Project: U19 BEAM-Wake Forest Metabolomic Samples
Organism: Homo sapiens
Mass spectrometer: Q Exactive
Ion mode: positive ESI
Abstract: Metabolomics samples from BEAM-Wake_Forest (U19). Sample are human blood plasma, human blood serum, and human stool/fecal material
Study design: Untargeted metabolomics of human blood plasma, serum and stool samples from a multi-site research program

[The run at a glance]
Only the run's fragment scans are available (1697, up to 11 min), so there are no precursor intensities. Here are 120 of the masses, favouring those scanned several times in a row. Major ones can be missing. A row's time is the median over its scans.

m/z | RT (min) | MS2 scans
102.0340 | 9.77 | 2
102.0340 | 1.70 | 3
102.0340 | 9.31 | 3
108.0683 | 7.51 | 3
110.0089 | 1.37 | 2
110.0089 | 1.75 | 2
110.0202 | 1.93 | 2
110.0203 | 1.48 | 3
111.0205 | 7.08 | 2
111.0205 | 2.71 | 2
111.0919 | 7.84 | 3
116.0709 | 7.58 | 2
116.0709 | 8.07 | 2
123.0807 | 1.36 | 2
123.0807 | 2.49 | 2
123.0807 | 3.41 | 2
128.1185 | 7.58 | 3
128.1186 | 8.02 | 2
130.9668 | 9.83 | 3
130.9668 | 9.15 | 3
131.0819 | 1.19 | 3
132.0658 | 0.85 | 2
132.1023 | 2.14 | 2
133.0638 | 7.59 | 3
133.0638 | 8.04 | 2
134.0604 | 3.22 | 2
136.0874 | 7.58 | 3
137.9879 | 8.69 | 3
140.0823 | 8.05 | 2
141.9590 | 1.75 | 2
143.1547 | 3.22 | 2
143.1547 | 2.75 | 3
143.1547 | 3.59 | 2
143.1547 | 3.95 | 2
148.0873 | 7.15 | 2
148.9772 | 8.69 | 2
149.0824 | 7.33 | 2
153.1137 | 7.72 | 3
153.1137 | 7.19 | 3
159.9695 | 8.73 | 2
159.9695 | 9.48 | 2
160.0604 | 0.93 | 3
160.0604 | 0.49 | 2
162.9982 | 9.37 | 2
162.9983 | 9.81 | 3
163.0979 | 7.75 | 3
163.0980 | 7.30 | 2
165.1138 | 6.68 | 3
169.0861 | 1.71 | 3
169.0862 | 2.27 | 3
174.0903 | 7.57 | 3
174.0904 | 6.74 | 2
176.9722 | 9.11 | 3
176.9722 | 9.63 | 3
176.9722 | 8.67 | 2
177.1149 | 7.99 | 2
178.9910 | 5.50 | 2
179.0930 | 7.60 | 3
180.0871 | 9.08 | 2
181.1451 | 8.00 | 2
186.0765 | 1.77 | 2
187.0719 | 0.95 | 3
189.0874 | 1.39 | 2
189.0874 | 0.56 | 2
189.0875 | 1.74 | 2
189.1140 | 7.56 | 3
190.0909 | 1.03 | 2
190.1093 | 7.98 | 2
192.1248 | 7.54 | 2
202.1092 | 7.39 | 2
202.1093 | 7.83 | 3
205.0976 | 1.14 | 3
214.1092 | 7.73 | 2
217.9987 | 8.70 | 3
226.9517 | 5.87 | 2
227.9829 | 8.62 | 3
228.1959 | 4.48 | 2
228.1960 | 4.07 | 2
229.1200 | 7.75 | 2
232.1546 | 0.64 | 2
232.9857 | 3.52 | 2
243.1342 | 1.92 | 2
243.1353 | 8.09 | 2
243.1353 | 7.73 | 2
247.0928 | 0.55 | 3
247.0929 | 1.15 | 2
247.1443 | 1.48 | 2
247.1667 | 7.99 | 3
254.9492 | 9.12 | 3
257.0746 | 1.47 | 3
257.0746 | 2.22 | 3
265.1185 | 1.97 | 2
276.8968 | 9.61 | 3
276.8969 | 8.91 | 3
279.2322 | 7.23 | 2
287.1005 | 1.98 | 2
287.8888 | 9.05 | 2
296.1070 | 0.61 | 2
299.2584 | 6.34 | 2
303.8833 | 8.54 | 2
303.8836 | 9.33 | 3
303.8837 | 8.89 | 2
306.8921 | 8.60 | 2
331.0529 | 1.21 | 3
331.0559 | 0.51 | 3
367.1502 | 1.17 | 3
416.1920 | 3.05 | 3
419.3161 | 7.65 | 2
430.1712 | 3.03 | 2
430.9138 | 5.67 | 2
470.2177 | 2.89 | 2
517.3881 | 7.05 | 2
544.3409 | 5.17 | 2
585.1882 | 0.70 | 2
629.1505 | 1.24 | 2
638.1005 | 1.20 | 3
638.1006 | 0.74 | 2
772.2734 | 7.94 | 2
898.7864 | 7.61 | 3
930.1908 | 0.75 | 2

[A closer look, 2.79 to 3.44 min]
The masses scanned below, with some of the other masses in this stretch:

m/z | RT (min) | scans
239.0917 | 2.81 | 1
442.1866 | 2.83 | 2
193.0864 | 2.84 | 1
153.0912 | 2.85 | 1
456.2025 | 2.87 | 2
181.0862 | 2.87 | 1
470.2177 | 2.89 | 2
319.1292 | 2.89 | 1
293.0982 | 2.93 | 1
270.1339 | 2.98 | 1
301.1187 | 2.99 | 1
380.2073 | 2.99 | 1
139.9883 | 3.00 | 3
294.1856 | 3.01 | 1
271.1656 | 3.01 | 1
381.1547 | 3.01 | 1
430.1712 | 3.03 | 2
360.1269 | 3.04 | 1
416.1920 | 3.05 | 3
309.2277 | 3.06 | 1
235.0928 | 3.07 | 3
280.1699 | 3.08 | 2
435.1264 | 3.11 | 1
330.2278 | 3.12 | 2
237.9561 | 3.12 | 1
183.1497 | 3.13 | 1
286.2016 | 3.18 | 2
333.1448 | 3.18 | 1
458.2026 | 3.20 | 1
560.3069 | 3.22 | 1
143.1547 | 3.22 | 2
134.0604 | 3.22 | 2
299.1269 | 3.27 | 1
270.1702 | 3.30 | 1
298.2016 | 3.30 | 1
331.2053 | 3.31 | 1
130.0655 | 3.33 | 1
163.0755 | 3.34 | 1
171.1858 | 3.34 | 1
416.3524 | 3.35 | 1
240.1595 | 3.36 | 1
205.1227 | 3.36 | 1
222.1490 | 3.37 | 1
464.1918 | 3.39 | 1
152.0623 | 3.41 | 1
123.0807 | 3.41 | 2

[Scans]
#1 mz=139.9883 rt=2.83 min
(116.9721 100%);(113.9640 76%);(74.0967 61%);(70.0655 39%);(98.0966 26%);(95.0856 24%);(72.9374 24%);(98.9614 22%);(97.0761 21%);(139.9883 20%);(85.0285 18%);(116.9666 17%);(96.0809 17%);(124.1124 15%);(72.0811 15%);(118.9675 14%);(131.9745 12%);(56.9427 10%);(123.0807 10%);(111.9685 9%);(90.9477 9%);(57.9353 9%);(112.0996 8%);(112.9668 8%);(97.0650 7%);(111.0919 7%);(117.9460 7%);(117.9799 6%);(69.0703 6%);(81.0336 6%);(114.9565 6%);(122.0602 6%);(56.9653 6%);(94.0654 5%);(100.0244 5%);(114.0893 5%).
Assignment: Reads as inorganic or metal-containing ion.

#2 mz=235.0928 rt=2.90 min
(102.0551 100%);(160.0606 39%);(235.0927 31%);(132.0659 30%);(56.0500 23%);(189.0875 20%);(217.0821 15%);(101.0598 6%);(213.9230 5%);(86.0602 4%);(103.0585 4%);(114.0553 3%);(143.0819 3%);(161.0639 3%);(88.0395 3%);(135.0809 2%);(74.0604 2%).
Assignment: [M+H]+ of C8H14N2O6, probably Ethylenediaminetriacetic acid, O=C(O)CNCCN(CC(=O)O)CC(=O)O.
Structure candidates for C8H14N2O6 [M+H]+, most likely first: Ethylenediaminetriacetic acid, O=C(O)CNCCN(CC(=O)O)CC(=O)O (0.71); something else (0.29)
Peak assignments: m/z 56.0500 C3H6N+ (loss of C5H9NO6); m/z 86.0602 C4H8NO+ (loss of C4H7NO5); m/z 101.0598 C5H9O2+ (loss of C3H6N2O4); m/z 102.0551 C4H8NO2+ (loss of C4H7NO4); m/z 132.0659 C5H10NO3+ (loss of C3H5NO3); m/z 160.0606 C6H10NO4+ (loss of C2H5NO2); m/z 189.0875 C7H13N2O4+ (loss of CH2O2); m/z 217.0821 C8H13N2O5+ (loss of H2O); m/z 235.0927 C8H15N2O6+ (precursor)

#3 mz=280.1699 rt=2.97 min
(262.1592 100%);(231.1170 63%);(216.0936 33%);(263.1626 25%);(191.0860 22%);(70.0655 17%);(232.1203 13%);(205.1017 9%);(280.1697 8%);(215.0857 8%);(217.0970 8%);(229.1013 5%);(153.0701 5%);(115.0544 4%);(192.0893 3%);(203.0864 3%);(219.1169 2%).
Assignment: Composition C19H22NO+; not identified further. Class: Dibenzocycloheptenes.
Peak assignments: m/z 70.0655 C4H8N+; m/z 115.0544 C9H7+ (loss of C10H15NO); m/z 153.0701 C12H9+ (loss of C7H13NO); m/z 191.0860 C15H11+ (loss of C4H11NO); m/z 205.1017 C16H13+ (loss of C3H9NO); m/z 216.0936 C17H12+•; m/z 231.1170 C18H15+; m/z 262.1592 C19H20N+ (loss of H2O); m/z 280.1697 C19H22NO+ (precursor)

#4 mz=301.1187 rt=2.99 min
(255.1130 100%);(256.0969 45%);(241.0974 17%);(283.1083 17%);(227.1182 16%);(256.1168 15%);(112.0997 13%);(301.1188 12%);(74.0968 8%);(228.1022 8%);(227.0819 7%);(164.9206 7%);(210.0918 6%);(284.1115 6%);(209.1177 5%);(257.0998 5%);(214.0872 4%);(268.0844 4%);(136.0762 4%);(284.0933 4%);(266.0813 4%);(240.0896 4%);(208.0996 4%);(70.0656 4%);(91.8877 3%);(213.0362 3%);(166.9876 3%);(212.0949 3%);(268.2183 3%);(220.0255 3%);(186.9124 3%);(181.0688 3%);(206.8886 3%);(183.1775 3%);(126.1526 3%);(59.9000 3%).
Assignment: Ion C16H17N2O4+, likely [M+H]+ of C16H16N2O4; structure open.
Structure candidates for C16H16N2O4 [M+H]+, most likely first: CCc1cc(=O)n(C)c2c1C(=O)C1=C(NC(O)C=C1C)C2=O (0.07); CCN1C2=C(C(=O)c3c(C)cc(=O)[nH]c3C2=O)C(C)=CC1O (0.04); something else (0.89)
Peak assignments: m/z 136.0762 C8H10NO+ (loss of C8H7NO3); m/z 210.0918 C14H12NO+ (loss of C2H5NO3); m/z 214.0872 C13H12NO2+ (loss of C3H5NO2); m/z 227.0819 C13H11N2O2+ (loss of C3H6O2); m/z 227.1182 C14H15N2O+ (loss of C2H2O3); m/z 228.1022 C14H14NO2+ (loss of C2H3NO2); m/z 241.0974 C14H13N2O2+ (loss of C2H4O2); m/z 255.1130 C15H15N2O2+ (loss of CH2O2); m/z 256.0969 C15H14NO3+ (loss of CH3NO); m/z 266.0813 C16H12NO3+ (loss of H2O + NH3); m/z 283.1083 C16H15N2O3+ (loss of H2O); m/z 301.1188 C16H17N2O4+ (precursor)

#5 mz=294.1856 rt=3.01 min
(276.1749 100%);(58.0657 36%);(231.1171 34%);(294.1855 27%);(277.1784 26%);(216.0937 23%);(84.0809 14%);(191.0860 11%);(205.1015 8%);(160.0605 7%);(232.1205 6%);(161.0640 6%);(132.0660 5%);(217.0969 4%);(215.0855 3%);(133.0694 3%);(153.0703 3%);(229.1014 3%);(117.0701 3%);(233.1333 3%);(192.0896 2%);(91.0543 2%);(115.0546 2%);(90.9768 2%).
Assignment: Ion C20H24NO+, likely [M+H]+ of C20H23NO; structure open.
Structure candidates for C20H23NO [M+H]+, most likely first: E-10-Hydroxyamitriptyline, CN(C)CCC=C1c2ccccc2CC(O)c2ccccc21 (0.62); CN(C)CCCC1(O)c2ccccc2C=Cc2ccccc21 (0.05); something else (0.33)
Peak assignments: m/z 58.0657 C3H8N+; m/z 84.0809 C5H10N+; m/z 191.0860 C15H11+ (loss of C5H13NO); m/z 205.1015 C16H13+ (loss of C4H11NO); m/z 216.0937 C17H12+•; m/z 231.1171 C18H15+; m/z 276.1749 C20H22N+ (loss of H2O); m/z 294.1855 C20H24NO+ (precursor)

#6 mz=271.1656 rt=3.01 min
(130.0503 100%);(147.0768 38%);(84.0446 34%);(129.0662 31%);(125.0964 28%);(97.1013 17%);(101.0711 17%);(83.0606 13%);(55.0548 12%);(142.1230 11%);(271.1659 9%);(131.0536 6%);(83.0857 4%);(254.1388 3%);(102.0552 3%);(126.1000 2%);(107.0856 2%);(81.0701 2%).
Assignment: Ion C13H23N2O4+, likely [M+H]+ of C13H22N2O4; structure open. Class: Carboxylic acids and derivatives.
Peak assignments: m/z 55.0548 C4H7+; m/z 83.0606 C4H7N2+ (loss of C9H16O4); m/z 84.0446 C4H6NO+ (loss of C9H17NO3); m/z 97.1013 C7H13+ (loss of C6H10N2O4); m/z 101.0711 C4H9N2O+ (loss of C9H14O3); m/z 125.0964 C8H13O+ (loss of C5H10N2O3); m/z 129.0662 C5H9N2O2+ (loss of C8H14O2); m/z 130.0503 C5H8NO3+ (loss of C8H15NO); m/z 142.1230 C8H16NO+ (loss of C5H7NO3); m/z 147.0768 C5H11N2O3+ (loss of C8H12O); m/z 271.1659 C13H23N2O4+ (precursor)

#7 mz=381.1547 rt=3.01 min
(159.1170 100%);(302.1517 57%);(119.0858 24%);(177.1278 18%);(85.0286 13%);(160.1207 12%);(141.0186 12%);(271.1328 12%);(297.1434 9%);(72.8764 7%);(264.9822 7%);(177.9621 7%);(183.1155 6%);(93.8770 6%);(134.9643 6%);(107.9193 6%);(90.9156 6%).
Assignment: Composition C19H25O8+; not identified further.
Peak assignments: m/z 85.0286 C4H5O2+; m/z 119.0858 C9H11+; m/z 141.0186 C6H5O4+; m/z 159.1170 C12H15+; m/z 177.1278 C12H17O+; m/z 271.1328 C17H19O3+ (loss of C2H6O5); m/z 302.1517 C18H22O4+•

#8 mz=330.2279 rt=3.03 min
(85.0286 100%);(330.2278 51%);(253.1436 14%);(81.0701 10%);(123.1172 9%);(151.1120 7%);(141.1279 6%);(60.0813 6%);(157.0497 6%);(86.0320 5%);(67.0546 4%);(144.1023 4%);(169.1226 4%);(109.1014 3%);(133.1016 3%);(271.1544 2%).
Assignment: [M+H]+ of CAR 10:1;O, C17H31NO5 (rule-based lipid annotation). The places of the oxygens and of any double bond are not determined.
Peak assignments: m/z 60.0813 C3H10N+; m/z 81.0701 C6H9+; m/z 85.0286 C4H5O2+; m/z 123.1172 C9H15+; m/z 141.1279 C9H17O+ (loss of C8H15NO4); m/z 151.1120 C10H15O+ (loss of C7H17NO4); m/z 157.0497 C7H9O4+ (loss of C10H23NO); m/z 253.1436 C14H21O4+; m/z 330.2278 C17H32NO5+ (precursor)

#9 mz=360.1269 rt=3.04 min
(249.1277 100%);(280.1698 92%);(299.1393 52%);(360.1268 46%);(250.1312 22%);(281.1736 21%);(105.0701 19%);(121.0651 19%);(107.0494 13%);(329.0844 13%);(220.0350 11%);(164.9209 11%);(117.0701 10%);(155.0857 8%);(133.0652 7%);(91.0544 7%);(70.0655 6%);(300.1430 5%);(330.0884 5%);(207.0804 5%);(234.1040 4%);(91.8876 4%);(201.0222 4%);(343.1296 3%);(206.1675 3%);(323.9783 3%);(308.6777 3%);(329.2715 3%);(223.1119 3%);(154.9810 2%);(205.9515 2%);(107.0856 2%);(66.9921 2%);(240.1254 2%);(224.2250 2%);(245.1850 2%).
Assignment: Ion C19H22NO4S+, likely [M+H]+ of C19H21NO4S; structure open.
Structure candidates for C19H21NO4S [M+H]+, most likely first: CNCCC=C1c2ccccc2CCc2ccc(OS(=O)(=O)O)cc21 (in silico) (0.13); CNCCC=C1c2ccccc2CCc2cc(OS(=O)(=O)O)ccc21 (in silico) (0.07); something else (0.80)
Peak assignments: m/z 70.0655 C4H8N+; m/z 91.0544 C7H7+; m/z 105.0701 C8H9+; m/z 107.0494 C7H7O+; m/z 117.0701 C9H9+; m/z 121.0651 C8H9O+; m/z 133.0652 C9H9O+; m/z 155.0857 C12H11+; m/z 207.0804 C15H11O+ (loss of C4H11NO3S); m/z 249.1277 C18H17O+ (loss of CH5NO3S); m/z 280.1698 C19H22NO+ (loss of SO3); m/z 329.0844 C18H17O4S+ (loss of CH5N); m/z 360.1268 C19H22NO4S+ (precursor)

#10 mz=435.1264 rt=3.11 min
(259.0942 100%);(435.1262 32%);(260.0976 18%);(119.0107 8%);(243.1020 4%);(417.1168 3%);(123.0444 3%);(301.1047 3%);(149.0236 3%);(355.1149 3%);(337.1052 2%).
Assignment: Ion C19H24NaO10+, likely [M+Na]+ of C19H24O10; structure open. Class: Organooxygen compounds.
Peak assignments: m/z 119.0107 C5H4NaO2+; m/z 243.1020 C15H15O3+ (loss of C4H9NaO7); m/z 259.0942 C13H16NaO4+ (loss of C6H8O6); m/z 435.1262 C19H24NaO10+ (precursor)

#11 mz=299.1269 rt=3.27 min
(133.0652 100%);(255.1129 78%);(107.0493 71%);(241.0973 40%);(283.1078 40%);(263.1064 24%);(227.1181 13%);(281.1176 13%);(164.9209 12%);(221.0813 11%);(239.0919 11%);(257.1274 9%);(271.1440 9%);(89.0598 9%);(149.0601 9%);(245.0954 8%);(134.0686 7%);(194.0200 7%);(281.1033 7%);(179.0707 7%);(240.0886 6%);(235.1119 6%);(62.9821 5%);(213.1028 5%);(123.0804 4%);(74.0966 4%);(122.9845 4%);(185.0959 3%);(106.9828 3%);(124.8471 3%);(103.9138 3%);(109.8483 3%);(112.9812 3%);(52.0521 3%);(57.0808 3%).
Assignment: Mass differences fit H2O to 281.1176, 2 H2O to 263.1064. Fragments with one fitting formula: 107.0493 C7H7O+, 89.0598 C4H9O2+. No formula scored well. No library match.

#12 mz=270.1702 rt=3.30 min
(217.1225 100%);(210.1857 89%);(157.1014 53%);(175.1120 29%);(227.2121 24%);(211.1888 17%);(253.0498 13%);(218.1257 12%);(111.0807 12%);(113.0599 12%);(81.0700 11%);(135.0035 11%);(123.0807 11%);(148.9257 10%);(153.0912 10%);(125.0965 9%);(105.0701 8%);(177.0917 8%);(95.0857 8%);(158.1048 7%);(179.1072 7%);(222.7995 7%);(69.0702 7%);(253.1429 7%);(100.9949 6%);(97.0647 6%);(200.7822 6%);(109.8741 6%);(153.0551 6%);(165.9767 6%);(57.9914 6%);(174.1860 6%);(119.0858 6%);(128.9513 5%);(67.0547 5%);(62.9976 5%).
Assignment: Ion formula probably C14H24NO4+.
Peak assignments: m/z 67.0547 C5H7+; m/z 69.0702 C5H9+; m/z 81.0700 C6H9+ (loss of C8H15NO4); m/z 95.0857 C7H11+ (loss of C7H13NO4); m/z 97.0647 C6H9O+ (loss of C8H15NO3); m/z 105.0701 C8H9+ (loss of C6H15NO4); m/z 111.0807 C7H11O+ (loss of C7H13NO3); m/z 113.0599 C6H9O2+ (loss of C8H15NO2); m/z 119.0858 C9H11+ (loss of C5H13NO4); m/z 123.0807 C8H11O+ (loss of C6H13NO3); m/z 125.0965 C8H13O+ (loss of C6H11NO3); m/z 153.0551 C8H9O3+ (loss of C6H15NO); m/z 153.0912 C9H13O2+ (loss of C5H11NO2); m/z 157.1014 C12H13+; m/z 175.1120 C12H15O+; m/z 177.0917 C11H13O2+; m/z 179.1072 C11H15O2+ (loss of C3H9NO2); m/z 217.1225 C14H17O2+ (loss of 2 H2O + NH3); m/z 253.1429 C14H21O4+ (loss of NH3)

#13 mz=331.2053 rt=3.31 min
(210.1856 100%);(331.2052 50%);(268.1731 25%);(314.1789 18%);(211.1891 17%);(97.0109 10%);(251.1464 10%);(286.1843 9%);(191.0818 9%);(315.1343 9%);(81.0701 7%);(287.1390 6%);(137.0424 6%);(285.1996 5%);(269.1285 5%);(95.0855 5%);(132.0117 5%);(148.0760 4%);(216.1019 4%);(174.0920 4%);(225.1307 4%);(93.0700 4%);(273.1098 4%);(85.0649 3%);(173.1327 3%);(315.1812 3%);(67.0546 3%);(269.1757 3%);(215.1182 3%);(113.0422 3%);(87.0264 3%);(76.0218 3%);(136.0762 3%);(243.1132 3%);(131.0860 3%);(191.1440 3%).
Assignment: Composition C16H31N2O3S+; not identified further.
Peak assignments: m/z 81.0701 C6H9+; m/z 95.0855 C7H11+; m/z 97.0109 C5H5S+; m/z 132.0117 C4H6NO2S+ (loss of C12H25NO); m/z 137.0424 C8H9S+; m/z 148.0760 C9H10NO+; m/z 210.1856 C13H24NO+ (loss of C3H7NO2S); m/z 251.1464 C15H23OS+; m/z 268.1731 C15H26NOS+ (loss of CH5NO2); m/z 285.1996 C15H29N2OS+ (loss of CH2O2); m/z 286.1843 C15H28NO2S+ (loss of CH3NO); m/z 314.1789 C16H28NO3S+ (loss of NH3); m/z 331.2052 C16H31N2O3S+ (precursor)

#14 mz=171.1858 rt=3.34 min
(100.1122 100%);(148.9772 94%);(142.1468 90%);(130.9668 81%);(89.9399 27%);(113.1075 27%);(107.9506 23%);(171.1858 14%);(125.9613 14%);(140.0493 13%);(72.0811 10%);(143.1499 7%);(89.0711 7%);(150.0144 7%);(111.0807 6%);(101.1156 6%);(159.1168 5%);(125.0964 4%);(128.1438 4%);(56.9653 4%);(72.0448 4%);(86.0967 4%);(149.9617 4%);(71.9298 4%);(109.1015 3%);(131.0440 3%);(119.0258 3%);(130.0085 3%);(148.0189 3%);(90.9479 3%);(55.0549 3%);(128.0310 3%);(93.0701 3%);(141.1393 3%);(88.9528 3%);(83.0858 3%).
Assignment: Composition C10H23N2+; not identified further. A better scan would help confirm this. Much of the strong signal is not assigned to this ion.

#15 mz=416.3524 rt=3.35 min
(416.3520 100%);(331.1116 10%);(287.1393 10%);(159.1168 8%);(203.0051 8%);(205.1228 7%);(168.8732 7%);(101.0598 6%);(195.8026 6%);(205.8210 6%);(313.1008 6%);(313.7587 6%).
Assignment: Ion formula probably C27H46NO2+.

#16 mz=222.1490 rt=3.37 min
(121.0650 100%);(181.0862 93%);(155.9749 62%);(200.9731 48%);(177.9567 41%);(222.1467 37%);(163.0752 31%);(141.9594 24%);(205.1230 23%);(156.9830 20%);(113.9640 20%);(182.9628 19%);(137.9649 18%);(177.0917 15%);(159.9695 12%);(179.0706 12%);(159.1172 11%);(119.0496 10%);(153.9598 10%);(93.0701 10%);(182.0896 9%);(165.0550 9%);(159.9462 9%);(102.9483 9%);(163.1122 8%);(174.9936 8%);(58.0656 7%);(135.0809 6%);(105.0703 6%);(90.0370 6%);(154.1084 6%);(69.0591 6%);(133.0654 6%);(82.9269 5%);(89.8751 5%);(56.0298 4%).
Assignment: Ion formula probably C13H20NO2+. Much of the strong signal is not assigned to this ion.

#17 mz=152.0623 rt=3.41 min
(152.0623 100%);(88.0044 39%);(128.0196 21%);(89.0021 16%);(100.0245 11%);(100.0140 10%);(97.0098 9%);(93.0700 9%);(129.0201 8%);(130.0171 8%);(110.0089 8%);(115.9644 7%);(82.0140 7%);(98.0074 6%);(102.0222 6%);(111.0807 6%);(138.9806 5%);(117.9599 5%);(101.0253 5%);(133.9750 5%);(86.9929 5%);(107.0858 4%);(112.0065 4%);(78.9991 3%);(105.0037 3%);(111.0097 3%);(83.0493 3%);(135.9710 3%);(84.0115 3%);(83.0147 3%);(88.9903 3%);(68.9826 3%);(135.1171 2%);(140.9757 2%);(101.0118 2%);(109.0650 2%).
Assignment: No formula scored well. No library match.

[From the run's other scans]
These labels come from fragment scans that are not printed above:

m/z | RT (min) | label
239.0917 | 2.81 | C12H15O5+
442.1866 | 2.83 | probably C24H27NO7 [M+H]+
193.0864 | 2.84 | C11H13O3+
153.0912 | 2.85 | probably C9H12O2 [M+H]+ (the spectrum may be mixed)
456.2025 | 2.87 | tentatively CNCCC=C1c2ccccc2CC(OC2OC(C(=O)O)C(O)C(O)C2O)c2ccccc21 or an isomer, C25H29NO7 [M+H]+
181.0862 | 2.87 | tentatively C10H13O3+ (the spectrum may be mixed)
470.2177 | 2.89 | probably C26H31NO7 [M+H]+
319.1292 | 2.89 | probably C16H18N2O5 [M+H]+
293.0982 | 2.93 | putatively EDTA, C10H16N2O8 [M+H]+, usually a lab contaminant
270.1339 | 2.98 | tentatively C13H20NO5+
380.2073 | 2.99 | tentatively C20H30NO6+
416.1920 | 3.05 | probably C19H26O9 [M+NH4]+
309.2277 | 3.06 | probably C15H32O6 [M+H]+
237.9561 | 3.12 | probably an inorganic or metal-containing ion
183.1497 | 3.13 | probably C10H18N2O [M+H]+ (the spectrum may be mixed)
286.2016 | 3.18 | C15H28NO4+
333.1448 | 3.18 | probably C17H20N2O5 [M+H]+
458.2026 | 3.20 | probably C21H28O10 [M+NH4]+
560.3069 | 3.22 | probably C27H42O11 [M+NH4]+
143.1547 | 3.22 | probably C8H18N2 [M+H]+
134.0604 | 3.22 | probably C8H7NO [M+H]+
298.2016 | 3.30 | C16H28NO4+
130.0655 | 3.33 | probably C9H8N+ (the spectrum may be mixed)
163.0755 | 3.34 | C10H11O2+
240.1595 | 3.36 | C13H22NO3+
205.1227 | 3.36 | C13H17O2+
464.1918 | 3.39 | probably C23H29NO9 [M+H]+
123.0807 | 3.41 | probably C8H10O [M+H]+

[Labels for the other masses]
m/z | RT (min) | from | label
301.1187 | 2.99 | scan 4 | probably C16H16N2O4 [M+H]+
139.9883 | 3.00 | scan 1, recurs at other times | probably an inorganic or metal-containing ion (perhaps background, or a peak's tail)
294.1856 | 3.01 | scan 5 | probably C20H23NO [M+H]+
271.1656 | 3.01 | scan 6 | probably C13H22N2O4 [M+H]+
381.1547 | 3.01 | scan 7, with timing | probably [M+H-H2O]+ of the molecule that gives 416.1920 (C19H26O9)
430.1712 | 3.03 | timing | probably [M+NH4]+ of the molecule that gives 435.1264 (C19H24O10)
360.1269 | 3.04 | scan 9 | probably C19H21NO4S [M+H]+
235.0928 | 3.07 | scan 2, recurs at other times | likely Ethylenediaminetriacetic acid, C8H14N2O6 [M+H]+ (perhaps background, or a peak's tail)
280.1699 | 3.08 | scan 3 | C19H22NO+
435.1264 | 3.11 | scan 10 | probably C19H24O10 [M+Na]+
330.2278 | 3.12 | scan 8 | CAR 10:1;O, C17H31NO5 [M+H]+
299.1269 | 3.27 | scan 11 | unknown
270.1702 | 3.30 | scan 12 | tentatively C14H24NO4+
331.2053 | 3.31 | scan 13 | C16H31N2O3S+
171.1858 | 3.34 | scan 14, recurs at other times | probably C10H23N2+ (the spectrum may be mixed) (perhaps background, or a peak's tail)
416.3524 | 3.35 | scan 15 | tentatively C27H46NO2+
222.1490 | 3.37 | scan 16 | tentatively C13H20NO2+ (the spectrum may be mixed)
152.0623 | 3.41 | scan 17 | unknown

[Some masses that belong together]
- At 3.05 min, 2 masses probably come from one molecule, C19H26O9: 416.1920 [M+NH4]+ and 381.1547 [M+H-H2O]+.
- At 3.11 min, 2 masses probably come from one molecule, C19H24O10: 435.1264 [M+Na]+ and 430.1712 [M+NH4]+.